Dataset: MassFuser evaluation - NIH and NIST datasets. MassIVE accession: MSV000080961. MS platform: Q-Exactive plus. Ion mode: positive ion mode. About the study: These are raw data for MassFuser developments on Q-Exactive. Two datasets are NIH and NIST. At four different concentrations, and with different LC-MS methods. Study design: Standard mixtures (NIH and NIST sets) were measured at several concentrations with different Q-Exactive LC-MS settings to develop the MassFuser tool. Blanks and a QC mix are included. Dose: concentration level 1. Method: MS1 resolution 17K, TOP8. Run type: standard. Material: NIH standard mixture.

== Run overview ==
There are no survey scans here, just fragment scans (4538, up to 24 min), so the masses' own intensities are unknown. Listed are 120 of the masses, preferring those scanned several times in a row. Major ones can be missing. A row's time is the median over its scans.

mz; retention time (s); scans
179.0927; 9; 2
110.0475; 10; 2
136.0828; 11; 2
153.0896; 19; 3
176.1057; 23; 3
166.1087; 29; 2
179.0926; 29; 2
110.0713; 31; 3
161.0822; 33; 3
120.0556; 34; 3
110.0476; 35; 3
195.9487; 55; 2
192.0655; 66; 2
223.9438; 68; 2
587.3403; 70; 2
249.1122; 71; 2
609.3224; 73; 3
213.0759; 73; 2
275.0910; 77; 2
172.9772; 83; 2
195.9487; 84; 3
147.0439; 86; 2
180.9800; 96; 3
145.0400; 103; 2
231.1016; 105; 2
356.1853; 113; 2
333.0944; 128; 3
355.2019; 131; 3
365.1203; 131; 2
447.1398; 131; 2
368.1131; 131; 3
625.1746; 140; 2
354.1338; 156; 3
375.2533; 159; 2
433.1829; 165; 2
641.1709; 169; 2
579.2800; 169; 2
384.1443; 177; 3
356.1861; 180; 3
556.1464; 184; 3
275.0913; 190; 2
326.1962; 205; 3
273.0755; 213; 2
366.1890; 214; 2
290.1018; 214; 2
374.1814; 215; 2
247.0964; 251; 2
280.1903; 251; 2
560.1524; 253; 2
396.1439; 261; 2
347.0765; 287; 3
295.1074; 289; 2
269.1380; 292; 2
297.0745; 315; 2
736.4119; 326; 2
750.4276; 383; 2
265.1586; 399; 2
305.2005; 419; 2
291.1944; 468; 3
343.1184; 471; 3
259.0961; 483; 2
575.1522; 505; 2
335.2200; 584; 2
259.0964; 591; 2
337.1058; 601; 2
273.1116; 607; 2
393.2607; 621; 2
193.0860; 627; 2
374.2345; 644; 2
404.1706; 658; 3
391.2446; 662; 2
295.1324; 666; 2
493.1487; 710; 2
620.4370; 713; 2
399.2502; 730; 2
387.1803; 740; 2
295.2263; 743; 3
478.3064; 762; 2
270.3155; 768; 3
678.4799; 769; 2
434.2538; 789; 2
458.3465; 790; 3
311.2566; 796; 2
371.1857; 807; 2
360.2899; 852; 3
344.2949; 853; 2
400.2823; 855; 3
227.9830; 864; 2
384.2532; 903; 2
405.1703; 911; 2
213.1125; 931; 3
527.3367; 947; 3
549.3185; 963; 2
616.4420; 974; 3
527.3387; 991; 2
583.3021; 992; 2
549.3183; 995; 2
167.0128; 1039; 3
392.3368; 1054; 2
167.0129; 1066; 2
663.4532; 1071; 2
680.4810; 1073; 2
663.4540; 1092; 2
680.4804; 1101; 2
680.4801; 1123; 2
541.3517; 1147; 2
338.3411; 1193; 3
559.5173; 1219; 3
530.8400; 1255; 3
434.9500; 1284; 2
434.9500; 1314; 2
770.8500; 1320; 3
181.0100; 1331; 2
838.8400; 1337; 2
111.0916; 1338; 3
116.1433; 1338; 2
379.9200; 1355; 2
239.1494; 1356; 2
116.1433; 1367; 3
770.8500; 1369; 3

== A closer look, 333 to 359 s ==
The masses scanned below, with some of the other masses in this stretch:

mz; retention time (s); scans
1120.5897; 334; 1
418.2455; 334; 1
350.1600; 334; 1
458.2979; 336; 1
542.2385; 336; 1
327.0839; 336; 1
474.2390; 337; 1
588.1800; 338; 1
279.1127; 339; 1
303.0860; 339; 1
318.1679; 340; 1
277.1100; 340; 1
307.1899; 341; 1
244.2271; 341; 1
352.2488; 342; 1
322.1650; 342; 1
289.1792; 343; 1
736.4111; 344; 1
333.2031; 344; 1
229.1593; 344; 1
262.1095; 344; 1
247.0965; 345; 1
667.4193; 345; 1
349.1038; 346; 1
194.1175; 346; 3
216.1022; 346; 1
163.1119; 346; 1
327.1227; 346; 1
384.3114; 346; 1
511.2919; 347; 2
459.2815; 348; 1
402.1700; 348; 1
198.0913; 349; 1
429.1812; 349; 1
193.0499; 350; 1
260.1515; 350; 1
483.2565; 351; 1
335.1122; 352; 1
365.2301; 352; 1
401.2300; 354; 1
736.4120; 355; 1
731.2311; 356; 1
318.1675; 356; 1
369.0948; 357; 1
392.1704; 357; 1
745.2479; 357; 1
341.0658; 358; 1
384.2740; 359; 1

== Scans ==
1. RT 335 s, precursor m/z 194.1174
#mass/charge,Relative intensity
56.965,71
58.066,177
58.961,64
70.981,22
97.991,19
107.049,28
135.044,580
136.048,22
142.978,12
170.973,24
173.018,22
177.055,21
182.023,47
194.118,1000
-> Ion C11H16NO2+, likely [M+H]+ of C11H15NO2; structure open. This scan alone may not settle the call.
Peak formulas, by exact mass: 58.066 = C3H8N+; 107.049 = C7H7O+; 135.044 = C8H7O2+; 194.118 = C11H16NO2+ precursor

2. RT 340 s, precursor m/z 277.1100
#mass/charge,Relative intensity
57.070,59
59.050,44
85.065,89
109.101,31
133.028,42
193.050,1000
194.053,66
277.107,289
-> By mass alone: 85.065 C5H9O+, 57.070 C4H9+.

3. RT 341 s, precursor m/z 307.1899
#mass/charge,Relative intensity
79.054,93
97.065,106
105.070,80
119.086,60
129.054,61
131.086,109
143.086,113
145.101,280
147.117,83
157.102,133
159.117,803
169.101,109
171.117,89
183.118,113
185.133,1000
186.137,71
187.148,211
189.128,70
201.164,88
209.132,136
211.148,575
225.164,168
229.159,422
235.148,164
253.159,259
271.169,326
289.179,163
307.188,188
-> Ion C18H27O4+, likely [M+H]+ of C18H26O4; structure open.
Peak formulas, by exact mass: 79.054 = C6H7+; 97.065 = C6H9O+; 105.070 = C8H9+; 119.086 = C9H11+; 129.054 = C6H9O3+; 131.086 = C10H11+; 143.086 = C11H11+; 145.101 = C11H13+; 147.117 = C11H15+; 157.102 = C12H13+; 159.117 = C12H15+; 171.117 = C13H15+; 185.133 = C14H17+; 187.148 = C14H19+; 189.128 = C13H17O+; 201.164 = C15H21+; 209.132 = C16H17+; 211.148 = C16H19+; 225.164 = C17H21+; 229.159 = C16H21O+; 235.148 = C18H19+; 253.159 = C18H21O+; 271.169 = C18H23O2+; 289.179 = C18H25O3+; 307.188 = C18H27O4+ precursor
Candidates, with the chance of each: Compactin diol lactone, CC1C=CC2=CCCC(O)C2C1CCC1CC(O)CC(=O)O1 as [M+H]+: 0.44; CC1C=C2C=CCC(CCC3CC(O)CC(=O)O3)C2C(O)C1 as [M+H]+: 0.08; CC1C=CC2=CCCC(O)C2C1CCC(O)CC(O)CC(=O)O as [M+H-H2O]+: 0.05; something else: 0.43

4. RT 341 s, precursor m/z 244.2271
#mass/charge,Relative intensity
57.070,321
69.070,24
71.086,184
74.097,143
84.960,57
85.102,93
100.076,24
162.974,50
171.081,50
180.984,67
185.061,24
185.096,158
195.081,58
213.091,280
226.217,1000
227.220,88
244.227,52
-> Ion C14H30NO2+, likely [M+H]+ of C14H29NO2; structure open.
Peak formulas, by exact mass: 57.070 = C4H9+; 71.086 = C5H11+; 74.097 = C4H12N+; 85.102 = C6H13+; 226.217 = C14H28NO+; 244.227 = C14H30NO2+ precursor

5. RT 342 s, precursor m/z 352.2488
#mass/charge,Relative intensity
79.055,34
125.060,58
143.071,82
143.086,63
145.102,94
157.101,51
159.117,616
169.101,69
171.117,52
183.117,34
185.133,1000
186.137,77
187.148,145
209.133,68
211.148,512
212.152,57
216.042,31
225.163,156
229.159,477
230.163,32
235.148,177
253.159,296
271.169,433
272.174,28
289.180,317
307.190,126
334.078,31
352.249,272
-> Best ion formula, uncertain: C20H34NO4+.
Peak formulas, by exact mass: 125.060 = C7H9O2+; 143.071 = C7H11O3+; 143.086 = C11H11+; 145.102 = C11H13+; 157.101 = C12H13+; 159.117 = C12H15+; 169.101 = C13H13+; 171.117 = C13H15+; 185.133 = C14H17+; 187.148 = C14H19+; 225.163 = C17H21+; 235.148 = C18H19+; 253.159 = C18H21O+; 271.169 = C18H23O2+; 289.180 = C18H25O3+; 307.190 = C18H27O4+; 352.249 = C20H34NO4+ precursor
Candidates for C20H30O4 [M+NH4]+, with the chance of each: CCOC1CCC=C2C=CC(C)C(CCC3CC(O)CC(=O)O3)C21 (in silico): 0.15; something else: 0.85

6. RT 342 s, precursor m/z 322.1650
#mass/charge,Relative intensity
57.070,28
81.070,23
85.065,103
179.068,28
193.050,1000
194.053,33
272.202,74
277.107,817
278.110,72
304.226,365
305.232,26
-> Ion C17H24NO5+, likely [M+NH4]+ of C17H20O5; structure open.
Peak formulas, by exact mass: 85.065 = C5H9O+; 193.050 = C10H9O4+; 277.107 = C15H17O5+

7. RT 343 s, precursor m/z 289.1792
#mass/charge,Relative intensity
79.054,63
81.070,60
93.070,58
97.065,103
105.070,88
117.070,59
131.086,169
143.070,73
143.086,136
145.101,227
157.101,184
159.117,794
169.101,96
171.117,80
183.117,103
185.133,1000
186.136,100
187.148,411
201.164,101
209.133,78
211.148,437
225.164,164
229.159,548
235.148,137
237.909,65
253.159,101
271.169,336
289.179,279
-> Elutes with scan 3, and the two masses fit one molecule, C18H26O4, as [M+H]+ there and [M+H-H2O]+ here. The ion is then C18H25O3+.
Peak formulas, by exact mass: 105.070 = C8H9+; 131.086 = C10H11+; 143.086 = C11H11+; 145.101 = C11H13+; 157.101 = C12H13+; 159.117 = C12H15+; 169.101 = C13H13+; 171.117 = C13H15+; 183.117 = C14H15+; 185.133 = C14H17+; 187.148 = C14H19+; 201.164 = C15H21+; 209.133 = C16H17+; 211.148 = C16H19+; 225.164 = C17H21+; 229.159 = C16H21O+; 235.148 = C18H19+; 253.159 = C18H21O+; 271.169 = C18H23O2+; 289.179 = C18H25O3+ precursor

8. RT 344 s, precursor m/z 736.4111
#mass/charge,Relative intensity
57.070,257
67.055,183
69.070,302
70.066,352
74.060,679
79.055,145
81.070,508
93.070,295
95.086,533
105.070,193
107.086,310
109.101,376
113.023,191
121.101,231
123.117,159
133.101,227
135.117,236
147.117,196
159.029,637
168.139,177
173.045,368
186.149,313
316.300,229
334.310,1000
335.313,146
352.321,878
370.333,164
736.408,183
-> Best ion formula, uncertain: C35H62NO15+.
Peak formulas, by exact mass: 57.070 = C4H9+; 67.055 = C5H7+; 69.070 = C5H9+; 70.066 = C4H8N+; 74.060 = C3H8NO+; 79.055 = C6H7+; 81.070 = C6H9+; 93.070 = C7H9+; 95.086 = C7H11+; 105.070 = C8H9+; 107.086 = C8H11+; 109.101 = C8H13+; 113.023 = C5H5O3+; 121.101 = C9H13+; 123.117 = C9H15+; 133.101 = C10H13+; 135.117 = C10H15+; 147.117 = C11H15+; 159.029 = C6H7O5+; 168.139 = C10H18NO+; 173.045 = C7H9O5+; 186.149 = C10H20NO2+; 316.300 = C22H38N+; 334.310 = C22H40NO+; 352.321 = C22H42NO2+; 370.333 = C22H44NO3+; 736.408 = C35H62NO15+ precursor

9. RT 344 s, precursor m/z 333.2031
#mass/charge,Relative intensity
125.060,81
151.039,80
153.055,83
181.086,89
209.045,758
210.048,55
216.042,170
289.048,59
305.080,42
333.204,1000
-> Best ion formula, uncertain: C18H30NaO4+. The call may need more than this one scan.

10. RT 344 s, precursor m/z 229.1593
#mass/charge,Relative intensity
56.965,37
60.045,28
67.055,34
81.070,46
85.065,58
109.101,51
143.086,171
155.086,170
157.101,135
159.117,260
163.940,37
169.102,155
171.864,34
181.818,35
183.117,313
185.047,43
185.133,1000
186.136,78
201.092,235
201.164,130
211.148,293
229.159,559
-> Best ion formula, uncertain: C16H21O+.
Peak formulas, by exact mass: 81.070 = C6H9+; 85.065 = C5H9O+; 109.101 = C8H13+; 143.086 = C11H11+; 155.086 = C12H11+; 157.101 = C12H13+; 159.117 = C12H15+; 169.102 = C13H13+; 183.117 = C14H15+; 185.133 = C14H17+; 201.164 = C15H21+; 211.148 = C16H19+; 229.159 = C16H21O+ precursor

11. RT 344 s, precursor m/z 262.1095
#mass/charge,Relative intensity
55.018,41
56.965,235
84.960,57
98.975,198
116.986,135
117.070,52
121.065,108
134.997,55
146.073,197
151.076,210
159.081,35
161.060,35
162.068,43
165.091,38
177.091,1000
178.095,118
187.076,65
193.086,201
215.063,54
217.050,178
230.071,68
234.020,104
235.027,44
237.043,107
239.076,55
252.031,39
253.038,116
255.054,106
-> By mass alone: 117.070 C9H9+.

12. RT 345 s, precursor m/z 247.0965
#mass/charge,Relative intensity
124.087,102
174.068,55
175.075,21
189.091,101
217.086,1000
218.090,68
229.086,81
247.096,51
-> Ion formula C14H15O4+; adduct and structure open.
Peak formulas, by exact mass: 189.091 = C12H13O2+; 217.086 = C13H13O3+; 229.086 = C14H13O3+; 247.096 = C14H15O4+ precursor

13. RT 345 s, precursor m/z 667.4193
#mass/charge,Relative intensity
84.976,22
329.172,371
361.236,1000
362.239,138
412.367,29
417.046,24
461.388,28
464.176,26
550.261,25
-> Best ion formula, uncertain: C38H60NaO8+.
Peak formulas, by exact mass: 329.172 = C18H26NaO4+; 361.236 = C20H34NaO4+

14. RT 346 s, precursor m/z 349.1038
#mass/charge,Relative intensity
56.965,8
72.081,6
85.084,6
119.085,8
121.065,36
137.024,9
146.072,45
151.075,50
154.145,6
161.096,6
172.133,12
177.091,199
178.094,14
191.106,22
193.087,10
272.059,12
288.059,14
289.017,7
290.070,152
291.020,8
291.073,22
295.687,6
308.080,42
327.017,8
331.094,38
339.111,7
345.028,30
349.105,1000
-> Ion C19H18NaO5+, likely [M+Na]+ of C19H18O5; structure open. Another ion of the same compound would help confirm this.
Peak formulas, by exact mass: 121.065 = C8H9O+; 137.024 = C7H5O3+; 146.072 = C10H10O+•; 151.075 = C9H11O2+; 177.091 = C11H13O2+; 191.106 = C12H15O2+; 193.087 = C11H13O3+; 331.094 = C19H16NaO4+; 349.105 = C19H18NaO5+ precursor

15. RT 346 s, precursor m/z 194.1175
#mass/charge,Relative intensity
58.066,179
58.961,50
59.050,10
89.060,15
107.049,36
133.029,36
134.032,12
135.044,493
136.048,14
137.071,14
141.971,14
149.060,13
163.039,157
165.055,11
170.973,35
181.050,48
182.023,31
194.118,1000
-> Ion C11H16NO2+, likely [M+H]+ of C11H15NO2; structure open. This scan alone may not settle the call.
Peak formulas, by exact mass: 58.066 = C3H8N+; 107.049 = C7H7O+; 135.044 = C8H7O2+; 194.118 = C11H16NO2+ precursor

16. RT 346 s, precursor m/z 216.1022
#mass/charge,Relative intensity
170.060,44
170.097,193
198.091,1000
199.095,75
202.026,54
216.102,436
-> Ion formula C13H14NO2+; adduct and structure open.
Peak formulas, by exact mass: 170.060 = C11H8NO+; 170.097 = C12H12N+; 198.091 = C13H12NO+; 216.102 = C13H14NO2+ precursor

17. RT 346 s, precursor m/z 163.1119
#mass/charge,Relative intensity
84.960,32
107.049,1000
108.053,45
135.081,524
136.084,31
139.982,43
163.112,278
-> Ion formula C11H15O+; adduct and structure open.
Peak formulas, by exact mass: 107.049 = C7H7O+; 135.081 = C9H11O+; 163.112 = C11H15O+ precursor
Candidates for C11H16O2 [M+H-H2O]+, with the chance of each: 1-(4-ethoxyphenyl)propan-1-ol, CCOc1ccc(C(O)CC)cc1: 0.18; something else: 0.82

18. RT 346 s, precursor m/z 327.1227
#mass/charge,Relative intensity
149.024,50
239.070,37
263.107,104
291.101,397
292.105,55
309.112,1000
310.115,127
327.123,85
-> Ion formula C19H19O5+; adduct and structure open.
Peak formulas, by exact mass: 149.024 = C8H5O3+; 263.107 = C18H15O2+; 291.101 = C19H15O3+; 309.112 = C19H17O4+; 327.123 = C19H19O5+ precursor

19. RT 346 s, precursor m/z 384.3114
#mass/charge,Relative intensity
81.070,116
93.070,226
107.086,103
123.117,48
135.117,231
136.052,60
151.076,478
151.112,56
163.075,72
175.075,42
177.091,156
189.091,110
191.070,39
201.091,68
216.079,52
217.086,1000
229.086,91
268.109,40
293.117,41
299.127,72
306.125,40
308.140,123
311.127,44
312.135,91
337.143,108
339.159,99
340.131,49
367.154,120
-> Best ion formula, uncertain: C22H42NO4+. This scan alone may not settle the call.
Peak formulas, by exact mass: 81.070 = C6H9+; 93.070 = C7H9+; 107.086 = C8H11+; 123.117 = C9H15+; 135.117 = C10H15+; 151.076 = C9H11O2+; 151.112 = C10H15O+; 163.075 = C10H11O2+; 175.075 = C11H11O2+; 177.091 = C11H13O2+; 189.091 = C12H13O2+

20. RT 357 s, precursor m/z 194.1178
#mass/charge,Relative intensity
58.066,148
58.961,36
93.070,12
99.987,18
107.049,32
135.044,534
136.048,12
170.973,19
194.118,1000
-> [M]+ of C11H16NO2; best candidate, uncertain: (4-carboxyphenyl)methyl-trimethylazanium, C[N+](C)(C)Cc1ccc(C(=O)O)cc1.
Peak formulas, by exact mass: 58.066 = C3H8N+; 107.049 = C7H7O+; 135.044 = C8H7O2+; 194.118 = C11H16NO2+ precursor
Candidates for C11H16NO2 [M]+, with the chance of each: (4-carboxyphenyl)methyl-trimethylazanium, C[N+](C)(C)Cc1ccc(C(=O)O)cc1: 0.56; (3-carboxyphenyl)methyl-trimethylazanium, C[N+](C)(C)Cc1cccc(C(=O)O)c1: 0.06; something else: 0.38

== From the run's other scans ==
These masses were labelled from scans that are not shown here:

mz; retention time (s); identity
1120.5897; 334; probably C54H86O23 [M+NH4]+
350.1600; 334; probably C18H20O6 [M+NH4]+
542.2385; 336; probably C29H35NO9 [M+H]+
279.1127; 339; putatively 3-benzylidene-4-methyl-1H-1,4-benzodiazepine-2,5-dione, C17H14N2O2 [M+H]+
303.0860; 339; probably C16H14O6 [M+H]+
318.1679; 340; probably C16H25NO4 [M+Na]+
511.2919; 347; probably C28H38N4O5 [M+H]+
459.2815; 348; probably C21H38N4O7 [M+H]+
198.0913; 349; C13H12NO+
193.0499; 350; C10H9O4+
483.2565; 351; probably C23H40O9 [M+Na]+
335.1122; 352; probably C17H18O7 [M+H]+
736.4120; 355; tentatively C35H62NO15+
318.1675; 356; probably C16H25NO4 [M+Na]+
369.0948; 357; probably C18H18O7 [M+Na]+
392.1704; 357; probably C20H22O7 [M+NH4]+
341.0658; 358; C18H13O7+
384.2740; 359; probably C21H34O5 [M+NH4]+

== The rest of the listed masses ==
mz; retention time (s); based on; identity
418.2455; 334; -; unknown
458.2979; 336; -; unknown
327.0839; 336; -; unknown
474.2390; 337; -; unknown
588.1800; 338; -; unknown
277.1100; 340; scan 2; unknown
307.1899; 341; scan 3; probably C18H26O4 [M+H]+
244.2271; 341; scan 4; probably C14H29NO2 [M+H]+
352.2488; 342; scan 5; tentatively C20H34NO4+
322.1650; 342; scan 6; probably C17H20O5 [M+NH4]+
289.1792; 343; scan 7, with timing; probably [M+H-H2O]+ of the molecule that gives 307.1899 (C18H26O4)
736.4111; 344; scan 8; tentatively C35H62NO15+
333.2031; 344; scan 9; tentatively C18H30NaO4+
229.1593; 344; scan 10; tentatively C16H21O+
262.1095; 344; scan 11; unknown
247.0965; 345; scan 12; C14H15O4+
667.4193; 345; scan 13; tentatively C38H60NaO8+
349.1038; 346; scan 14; probably C19H18O5 [M+Na]+
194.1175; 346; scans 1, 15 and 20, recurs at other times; tentatively (4-carboxyphenyl)methyl-trimethylazanium, C11H16NO2 [M]+, usually a lab contaminant (perhaps background, or a peak's tail)
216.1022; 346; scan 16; C13H14NO2+
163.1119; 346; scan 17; C11H15O+
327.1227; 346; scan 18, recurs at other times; C19H19O5+ (perhaps background, or a peak's tail)
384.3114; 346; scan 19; tentatively C22H42NO4+
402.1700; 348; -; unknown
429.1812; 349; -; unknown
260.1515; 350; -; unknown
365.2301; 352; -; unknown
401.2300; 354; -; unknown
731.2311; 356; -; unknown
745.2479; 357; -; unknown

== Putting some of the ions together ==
- At 341 s, 2 masses probably come from one molecule, C18H26O4: 307.1899 [M+H]+ and 289.1792 [M+H-H2O]+.